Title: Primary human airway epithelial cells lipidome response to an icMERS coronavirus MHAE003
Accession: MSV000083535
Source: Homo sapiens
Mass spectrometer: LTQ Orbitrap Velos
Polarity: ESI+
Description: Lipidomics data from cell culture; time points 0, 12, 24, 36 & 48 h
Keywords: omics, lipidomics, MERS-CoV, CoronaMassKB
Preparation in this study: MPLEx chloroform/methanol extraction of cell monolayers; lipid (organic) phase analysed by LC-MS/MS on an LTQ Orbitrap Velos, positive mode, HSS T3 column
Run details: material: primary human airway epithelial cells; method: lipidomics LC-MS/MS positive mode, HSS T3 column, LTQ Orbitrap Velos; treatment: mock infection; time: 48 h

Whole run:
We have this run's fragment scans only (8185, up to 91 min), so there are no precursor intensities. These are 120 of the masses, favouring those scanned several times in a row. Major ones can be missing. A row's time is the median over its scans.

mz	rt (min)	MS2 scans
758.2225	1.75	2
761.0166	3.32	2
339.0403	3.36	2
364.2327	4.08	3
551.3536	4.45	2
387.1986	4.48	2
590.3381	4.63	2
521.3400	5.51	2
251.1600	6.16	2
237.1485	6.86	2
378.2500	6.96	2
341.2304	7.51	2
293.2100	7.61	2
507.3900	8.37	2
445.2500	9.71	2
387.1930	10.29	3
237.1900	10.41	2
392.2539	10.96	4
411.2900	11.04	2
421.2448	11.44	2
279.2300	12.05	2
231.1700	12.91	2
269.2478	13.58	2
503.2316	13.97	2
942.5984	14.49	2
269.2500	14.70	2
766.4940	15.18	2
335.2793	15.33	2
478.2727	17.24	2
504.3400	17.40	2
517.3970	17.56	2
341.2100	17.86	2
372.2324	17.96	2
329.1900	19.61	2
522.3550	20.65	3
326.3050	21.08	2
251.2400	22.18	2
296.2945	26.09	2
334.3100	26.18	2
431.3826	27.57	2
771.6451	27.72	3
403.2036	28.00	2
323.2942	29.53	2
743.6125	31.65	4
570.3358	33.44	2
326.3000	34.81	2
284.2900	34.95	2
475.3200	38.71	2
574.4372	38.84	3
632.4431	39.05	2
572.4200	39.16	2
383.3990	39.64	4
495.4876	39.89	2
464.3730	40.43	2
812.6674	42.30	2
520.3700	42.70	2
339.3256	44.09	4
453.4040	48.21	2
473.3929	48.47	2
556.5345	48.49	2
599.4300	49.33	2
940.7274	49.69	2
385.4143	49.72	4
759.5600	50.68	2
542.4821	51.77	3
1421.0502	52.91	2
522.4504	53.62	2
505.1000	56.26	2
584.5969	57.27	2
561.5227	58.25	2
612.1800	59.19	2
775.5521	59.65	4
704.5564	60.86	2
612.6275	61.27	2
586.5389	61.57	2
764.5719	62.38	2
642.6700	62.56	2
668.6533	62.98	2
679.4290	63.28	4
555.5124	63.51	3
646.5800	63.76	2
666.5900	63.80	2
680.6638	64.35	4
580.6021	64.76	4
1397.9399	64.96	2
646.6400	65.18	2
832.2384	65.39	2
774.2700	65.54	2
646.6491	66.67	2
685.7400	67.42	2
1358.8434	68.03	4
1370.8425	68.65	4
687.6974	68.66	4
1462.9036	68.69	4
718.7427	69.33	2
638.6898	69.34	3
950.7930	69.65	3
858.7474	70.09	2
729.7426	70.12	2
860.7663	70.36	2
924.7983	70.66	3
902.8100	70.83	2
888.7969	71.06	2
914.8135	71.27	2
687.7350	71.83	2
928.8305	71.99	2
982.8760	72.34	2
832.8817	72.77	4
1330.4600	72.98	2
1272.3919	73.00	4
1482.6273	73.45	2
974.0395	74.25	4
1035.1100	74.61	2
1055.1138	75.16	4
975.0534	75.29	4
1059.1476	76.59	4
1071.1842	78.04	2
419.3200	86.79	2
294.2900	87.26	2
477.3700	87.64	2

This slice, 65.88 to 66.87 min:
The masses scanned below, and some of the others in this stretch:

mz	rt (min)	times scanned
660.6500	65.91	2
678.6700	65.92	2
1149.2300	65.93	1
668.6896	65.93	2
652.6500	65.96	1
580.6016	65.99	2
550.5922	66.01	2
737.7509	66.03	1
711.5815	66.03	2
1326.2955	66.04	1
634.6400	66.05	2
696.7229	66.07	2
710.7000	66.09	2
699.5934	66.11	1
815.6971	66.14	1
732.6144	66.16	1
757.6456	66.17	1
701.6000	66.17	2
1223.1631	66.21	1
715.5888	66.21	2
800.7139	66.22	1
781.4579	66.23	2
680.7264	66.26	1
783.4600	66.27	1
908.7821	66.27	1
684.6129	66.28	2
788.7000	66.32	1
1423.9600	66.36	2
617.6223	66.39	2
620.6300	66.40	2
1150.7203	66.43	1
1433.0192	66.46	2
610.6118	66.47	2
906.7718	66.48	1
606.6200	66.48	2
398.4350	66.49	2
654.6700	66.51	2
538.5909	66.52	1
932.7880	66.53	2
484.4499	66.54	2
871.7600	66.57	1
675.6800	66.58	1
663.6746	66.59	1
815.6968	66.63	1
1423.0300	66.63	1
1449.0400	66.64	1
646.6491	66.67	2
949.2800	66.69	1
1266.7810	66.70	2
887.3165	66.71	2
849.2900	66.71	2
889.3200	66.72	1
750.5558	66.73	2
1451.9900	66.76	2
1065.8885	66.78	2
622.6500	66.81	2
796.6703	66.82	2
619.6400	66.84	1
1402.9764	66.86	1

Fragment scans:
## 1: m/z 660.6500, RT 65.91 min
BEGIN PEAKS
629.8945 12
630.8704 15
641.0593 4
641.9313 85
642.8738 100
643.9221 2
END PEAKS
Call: Reads as inorganic or metal-containing ion.

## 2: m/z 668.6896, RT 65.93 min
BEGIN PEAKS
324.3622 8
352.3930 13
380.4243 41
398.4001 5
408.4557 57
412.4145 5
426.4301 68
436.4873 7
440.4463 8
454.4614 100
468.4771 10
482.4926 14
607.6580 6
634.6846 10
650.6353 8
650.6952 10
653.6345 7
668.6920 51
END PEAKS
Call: Formula candidates: C43H90NO3+, score 0.62. Under C43H90NO3+: assigned product ions: 482.4926 C31H64NO2+, 468.4771 C30H62NO2+, 454.4614 C29H60NO2+, 440.4463 C28H58NO2+, 436.4873 C30H62N+, 426.4301 C27H56NO2+, 412.4145 C26H54NO2+, 408.4557 C28H58N+, 398.4001 C25H52NO2+, 380.4243 C26H54N+, 352.3930 C24H50N+, 324.3622 C22H46N+.

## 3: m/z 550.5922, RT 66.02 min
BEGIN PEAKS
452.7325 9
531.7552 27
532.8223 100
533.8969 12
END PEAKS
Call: Ion formula probably C37H76NO+. This scan alone may not settle the call.

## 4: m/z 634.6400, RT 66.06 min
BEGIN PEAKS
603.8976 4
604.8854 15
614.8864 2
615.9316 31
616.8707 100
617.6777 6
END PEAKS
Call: Reads as inorganic or metal-containing ion.

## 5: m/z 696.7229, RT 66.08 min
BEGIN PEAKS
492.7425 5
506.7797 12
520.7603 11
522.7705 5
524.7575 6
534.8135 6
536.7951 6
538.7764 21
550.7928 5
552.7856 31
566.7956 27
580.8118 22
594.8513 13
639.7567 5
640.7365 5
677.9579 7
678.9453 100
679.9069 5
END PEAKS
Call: Reads as inorganic or metal-containing ion. This scan alone may not settle the call.

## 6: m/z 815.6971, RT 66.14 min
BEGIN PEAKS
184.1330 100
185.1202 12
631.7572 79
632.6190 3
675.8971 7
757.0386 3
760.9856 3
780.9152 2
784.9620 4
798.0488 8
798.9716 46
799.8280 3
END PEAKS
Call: Ion formula probably C47H96N2O6P+.

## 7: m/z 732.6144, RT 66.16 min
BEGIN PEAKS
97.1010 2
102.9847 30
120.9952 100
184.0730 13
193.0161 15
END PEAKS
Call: Ion formula probably C42H86NO6S+.
Fragment ions: 193.0161: C6H9O5S+; 120.9952: C3H5O3S+; 102.9847: C3H3O2S+
Chance of each structure for C42H82O6S [M+NH4]+: octadecyl 3-(3-octadecoxy-3-oxopropyl)sulfonylpropanoate, CCCCCCCCCCCCCCCCCCOC(=O)CCS(=O)(=O)CCC(=O)OCCCCCCCCCCCCCCCCCC 0.24; not listed 0.76

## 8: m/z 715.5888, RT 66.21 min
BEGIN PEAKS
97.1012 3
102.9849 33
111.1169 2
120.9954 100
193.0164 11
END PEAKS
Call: Formula candidates: C42H83O6S+, score 0.09.

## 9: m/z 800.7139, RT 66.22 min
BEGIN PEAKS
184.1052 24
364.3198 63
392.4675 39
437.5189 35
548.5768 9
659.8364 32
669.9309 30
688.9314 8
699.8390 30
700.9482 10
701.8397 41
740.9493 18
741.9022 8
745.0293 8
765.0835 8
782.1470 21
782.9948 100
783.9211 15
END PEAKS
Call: Ion formula probably C51H94NO5+. This scan alone may not settle the call. Much of the strong signal is not assigned to this ion.

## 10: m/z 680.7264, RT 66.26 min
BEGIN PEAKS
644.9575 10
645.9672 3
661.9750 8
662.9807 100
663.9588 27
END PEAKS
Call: Reads as inorganic or metal-containing ion.

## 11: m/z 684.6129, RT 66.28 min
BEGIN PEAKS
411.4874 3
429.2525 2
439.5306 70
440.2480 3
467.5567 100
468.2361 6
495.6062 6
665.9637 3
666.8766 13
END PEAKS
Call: The ion is C41H82NO6+. This scan alone may not settle the call.

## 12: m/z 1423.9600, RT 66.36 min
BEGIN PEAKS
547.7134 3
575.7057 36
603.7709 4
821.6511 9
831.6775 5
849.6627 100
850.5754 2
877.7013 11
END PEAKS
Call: Ion formula probably C77H142NaO17P2+. This scan alone may not settle the call. Much of the strong signal is not assigned to this ion.

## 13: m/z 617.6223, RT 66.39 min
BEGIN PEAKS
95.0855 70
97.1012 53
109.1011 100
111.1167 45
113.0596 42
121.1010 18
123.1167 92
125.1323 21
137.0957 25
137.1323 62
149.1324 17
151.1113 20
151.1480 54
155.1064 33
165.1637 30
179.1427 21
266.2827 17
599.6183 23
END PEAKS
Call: Formula candidates: C42H81O2+, score 0.70. Under C42H81O2+: fragment formulas: 179.1427 C12H19O+, 165.1637 C12H21+, 155.1064 C9H15O2+, 151.1480 C11H19+, 151.1113 C10H15O+, 149.1324 C11H17+, 137.1323 C10H17+, 137.0957 C9H13O+, 125.1323 C9H17+, 123.1167 C9H15+, 121.1010 C9H13+, 113.0596 C6H9O2+, 111.1167 C8H15+, 109.1011 C8H13+, 97.1012 C7H13+, 95.0855 C7H11+.

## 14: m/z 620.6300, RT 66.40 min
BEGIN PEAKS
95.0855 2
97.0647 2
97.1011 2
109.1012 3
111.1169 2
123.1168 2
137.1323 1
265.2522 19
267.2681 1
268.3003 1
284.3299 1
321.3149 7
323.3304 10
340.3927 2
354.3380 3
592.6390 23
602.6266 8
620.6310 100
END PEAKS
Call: Reads as inorganic or metal-containing ion. This scan alone may not settle the call.

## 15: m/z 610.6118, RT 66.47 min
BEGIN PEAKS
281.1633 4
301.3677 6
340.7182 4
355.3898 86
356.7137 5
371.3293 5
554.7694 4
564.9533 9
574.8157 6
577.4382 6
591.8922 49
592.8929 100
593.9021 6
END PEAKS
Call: The ion is C39H80NO3+. This scan alone may not settle the call.

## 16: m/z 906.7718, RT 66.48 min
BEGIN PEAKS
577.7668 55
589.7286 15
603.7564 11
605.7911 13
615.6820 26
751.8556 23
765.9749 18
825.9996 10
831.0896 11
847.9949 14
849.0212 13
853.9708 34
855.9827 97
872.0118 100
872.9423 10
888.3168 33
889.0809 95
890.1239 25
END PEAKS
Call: Reads as siloxane background ion. This scan alone may not settle the call.

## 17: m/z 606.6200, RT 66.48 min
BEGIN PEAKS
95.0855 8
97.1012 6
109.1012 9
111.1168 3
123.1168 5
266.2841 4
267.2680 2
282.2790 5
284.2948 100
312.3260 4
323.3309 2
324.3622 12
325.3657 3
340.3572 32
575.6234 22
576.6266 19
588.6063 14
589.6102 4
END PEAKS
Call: Likely formula C40H79NO2 ([M+H]+, ion C40H80NO2+).
Fragment ions: 588.6063: C40H78NO+ (H2O lost); 340.3572: C22H46NO+; 324.3622: C22H46N+; 312.3260: C20H42NO+; 284.2948: C18H38NO+; 282.2790: C18H36NO+; 123.1168: C9H15+; 109.1012: C8H13+; 97.1012: C7H13+; 95.0855: C7H11+
Chance of each structure for C40H79NO2 [M+H]+: N-octadecanoyldocosanamide, CCCCCCCCCCCCCCCCCCCCCC(=O)NC(=O)CCCCCCCCCCCCCCCCC 0.14; N-[(E,2S,3R)-3-hydroxyoctadec-4-en-2-yl]docosanamide, CCCCCCCCCCCCCC=CC(O)C(C)NC(=O)CCCCCCCCCCCCCCCCCCCCC 0.06; CCCCCCCCCCCCCC=CCC(CO)NC(=O)CCCCCCCCCCCCCCCCCCCCC (in silico) 0.03; not listed 0.77

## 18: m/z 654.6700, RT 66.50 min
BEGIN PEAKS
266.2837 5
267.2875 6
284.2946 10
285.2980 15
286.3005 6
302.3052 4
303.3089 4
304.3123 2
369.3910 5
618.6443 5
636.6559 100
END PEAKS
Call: Reads as inorganic or metal-containing ion. This scan alone may not settle the call.

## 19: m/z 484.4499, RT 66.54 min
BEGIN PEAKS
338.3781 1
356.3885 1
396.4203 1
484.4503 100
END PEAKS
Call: Ion formula probably C33H58NO+.
Fragment ions: 484.4503: C33H58NO+ precursor; 396.4203: C26H54NO+ (C7H4 lost); 356.3885: C23H50NO+; 338.3781: C23H48N+

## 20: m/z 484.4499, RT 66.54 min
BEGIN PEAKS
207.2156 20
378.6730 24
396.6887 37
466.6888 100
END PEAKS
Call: Ion formula probably C33H58NO+. This scan alone may not settle the call.

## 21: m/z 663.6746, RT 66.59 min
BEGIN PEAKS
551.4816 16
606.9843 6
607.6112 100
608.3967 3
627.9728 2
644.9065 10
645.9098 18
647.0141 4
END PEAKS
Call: Formula candidates: C43H87N2O2+, score 0.27. Losses from the precursor: C4H8 to 607.6112.

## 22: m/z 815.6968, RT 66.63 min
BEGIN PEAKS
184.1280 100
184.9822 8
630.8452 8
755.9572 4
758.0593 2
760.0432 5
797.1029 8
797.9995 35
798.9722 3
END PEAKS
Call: Ion formula probably C47H96N2O6P+. Much of the strong signal is not assigned to this ion.

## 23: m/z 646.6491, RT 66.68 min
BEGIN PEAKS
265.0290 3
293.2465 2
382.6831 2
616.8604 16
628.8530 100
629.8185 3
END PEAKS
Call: Ion formula probably C43H84NO2+. This scan alone may not settle the call. Much of the strong signal is not assigned to this ion.

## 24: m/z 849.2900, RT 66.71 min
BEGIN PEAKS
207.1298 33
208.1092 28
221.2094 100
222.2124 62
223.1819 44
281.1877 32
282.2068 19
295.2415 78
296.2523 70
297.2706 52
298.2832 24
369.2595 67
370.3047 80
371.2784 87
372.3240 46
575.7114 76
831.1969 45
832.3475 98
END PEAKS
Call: Reads as siloxane background ion. This scan alone may not settle the call.

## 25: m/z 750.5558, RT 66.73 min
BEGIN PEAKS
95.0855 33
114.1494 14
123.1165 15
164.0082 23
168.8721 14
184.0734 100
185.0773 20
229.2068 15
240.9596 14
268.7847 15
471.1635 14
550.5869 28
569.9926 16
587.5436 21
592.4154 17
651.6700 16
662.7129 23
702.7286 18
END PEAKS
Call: Low-mass fragments fit 123.1165 C9H15+, 95.0855 C7H11+.

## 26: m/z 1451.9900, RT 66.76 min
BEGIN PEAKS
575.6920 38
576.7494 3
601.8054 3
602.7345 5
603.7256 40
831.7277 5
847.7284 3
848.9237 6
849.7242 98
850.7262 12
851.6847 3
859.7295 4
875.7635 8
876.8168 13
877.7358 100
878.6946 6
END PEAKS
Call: Ion formula probably C79H146NaO17P2+. This scan alone may not settle the call. Much of the strong signal is not assigned to this ion.

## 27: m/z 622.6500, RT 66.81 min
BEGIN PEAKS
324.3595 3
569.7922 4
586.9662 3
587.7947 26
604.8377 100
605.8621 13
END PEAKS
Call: The ion is C41H84NO2+. This scan alone may not settle the call. Much of the strong signal is not assigned to this ion.

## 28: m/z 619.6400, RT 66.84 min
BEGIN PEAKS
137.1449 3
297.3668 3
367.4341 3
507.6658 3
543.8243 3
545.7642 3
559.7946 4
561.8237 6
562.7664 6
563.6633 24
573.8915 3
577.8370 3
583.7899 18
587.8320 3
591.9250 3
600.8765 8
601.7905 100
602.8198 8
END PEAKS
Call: Ion formula probably C42H83O2+. This scan alone may not settle the call.

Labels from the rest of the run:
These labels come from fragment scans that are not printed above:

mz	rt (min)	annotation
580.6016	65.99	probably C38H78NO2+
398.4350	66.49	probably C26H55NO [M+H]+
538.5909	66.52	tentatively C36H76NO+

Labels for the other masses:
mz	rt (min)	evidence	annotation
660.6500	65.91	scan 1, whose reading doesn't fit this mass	unknown
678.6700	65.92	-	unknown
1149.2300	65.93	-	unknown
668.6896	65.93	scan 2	unknown
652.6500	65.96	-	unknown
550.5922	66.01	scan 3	tentatively C37H76NO+
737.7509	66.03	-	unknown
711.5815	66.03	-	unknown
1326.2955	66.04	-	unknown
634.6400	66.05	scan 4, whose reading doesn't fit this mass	unknown
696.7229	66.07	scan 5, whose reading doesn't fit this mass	unknown
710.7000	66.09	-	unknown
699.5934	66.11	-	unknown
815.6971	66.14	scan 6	tentatively C47H96N2O6P+
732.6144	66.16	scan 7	tentatively C42H86NO6S+
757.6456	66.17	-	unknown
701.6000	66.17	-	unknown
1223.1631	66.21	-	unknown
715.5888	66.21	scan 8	unknown
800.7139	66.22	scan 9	tentatively C51H94NO5+ (the spectrum may be mixed)
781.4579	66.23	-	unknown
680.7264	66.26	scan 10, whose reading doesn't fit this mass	unknown
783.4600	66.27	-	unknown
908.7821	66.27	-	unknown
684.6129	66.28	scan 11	probably C41H82NO6+
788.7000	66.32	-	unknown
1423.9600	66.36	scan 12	tentatively C77H142NaO17P2+ (the spectrum may be mixed)
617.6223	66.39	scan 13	unknown
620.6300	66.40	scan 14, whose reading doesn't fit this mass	unknown
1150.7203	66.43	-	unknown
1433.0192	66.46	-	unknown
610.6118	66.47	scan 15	probably C39H80NO3+
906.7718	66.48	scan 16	probably a siloxane background ion
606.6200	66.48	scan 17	probably C40H79NO2 [M+H]+
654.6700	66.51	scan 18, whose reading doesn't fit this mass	unknown
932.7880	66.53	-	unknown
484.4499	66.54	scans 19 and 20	tentatively C33H58NO+
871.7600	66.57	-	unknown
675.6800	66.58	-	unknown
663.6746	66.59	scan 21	unknown
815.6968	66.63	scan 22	tentatively C47H96N2O6P+ (the spectrum may be mixed)
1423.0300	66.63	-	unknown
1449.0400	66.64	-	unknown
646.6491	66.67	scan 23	tentatively C43H84NO2+ (the spectrum may be mixed)
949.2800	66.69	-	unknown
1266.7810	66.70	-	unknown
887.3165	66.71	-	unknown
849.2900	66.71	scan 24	probably a siloxane background ion
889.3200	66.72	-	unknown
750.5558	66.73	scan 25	unknown
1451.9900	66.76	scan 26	tentatively C79H146NaO17P2+ (the spectrum may be mixed)
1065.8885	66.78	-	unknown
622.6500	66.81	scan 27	probably C41H84NO2+ (the spectrum may be mixed)
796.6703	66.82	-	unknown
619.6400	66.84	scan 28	tentatively C42H83O2+
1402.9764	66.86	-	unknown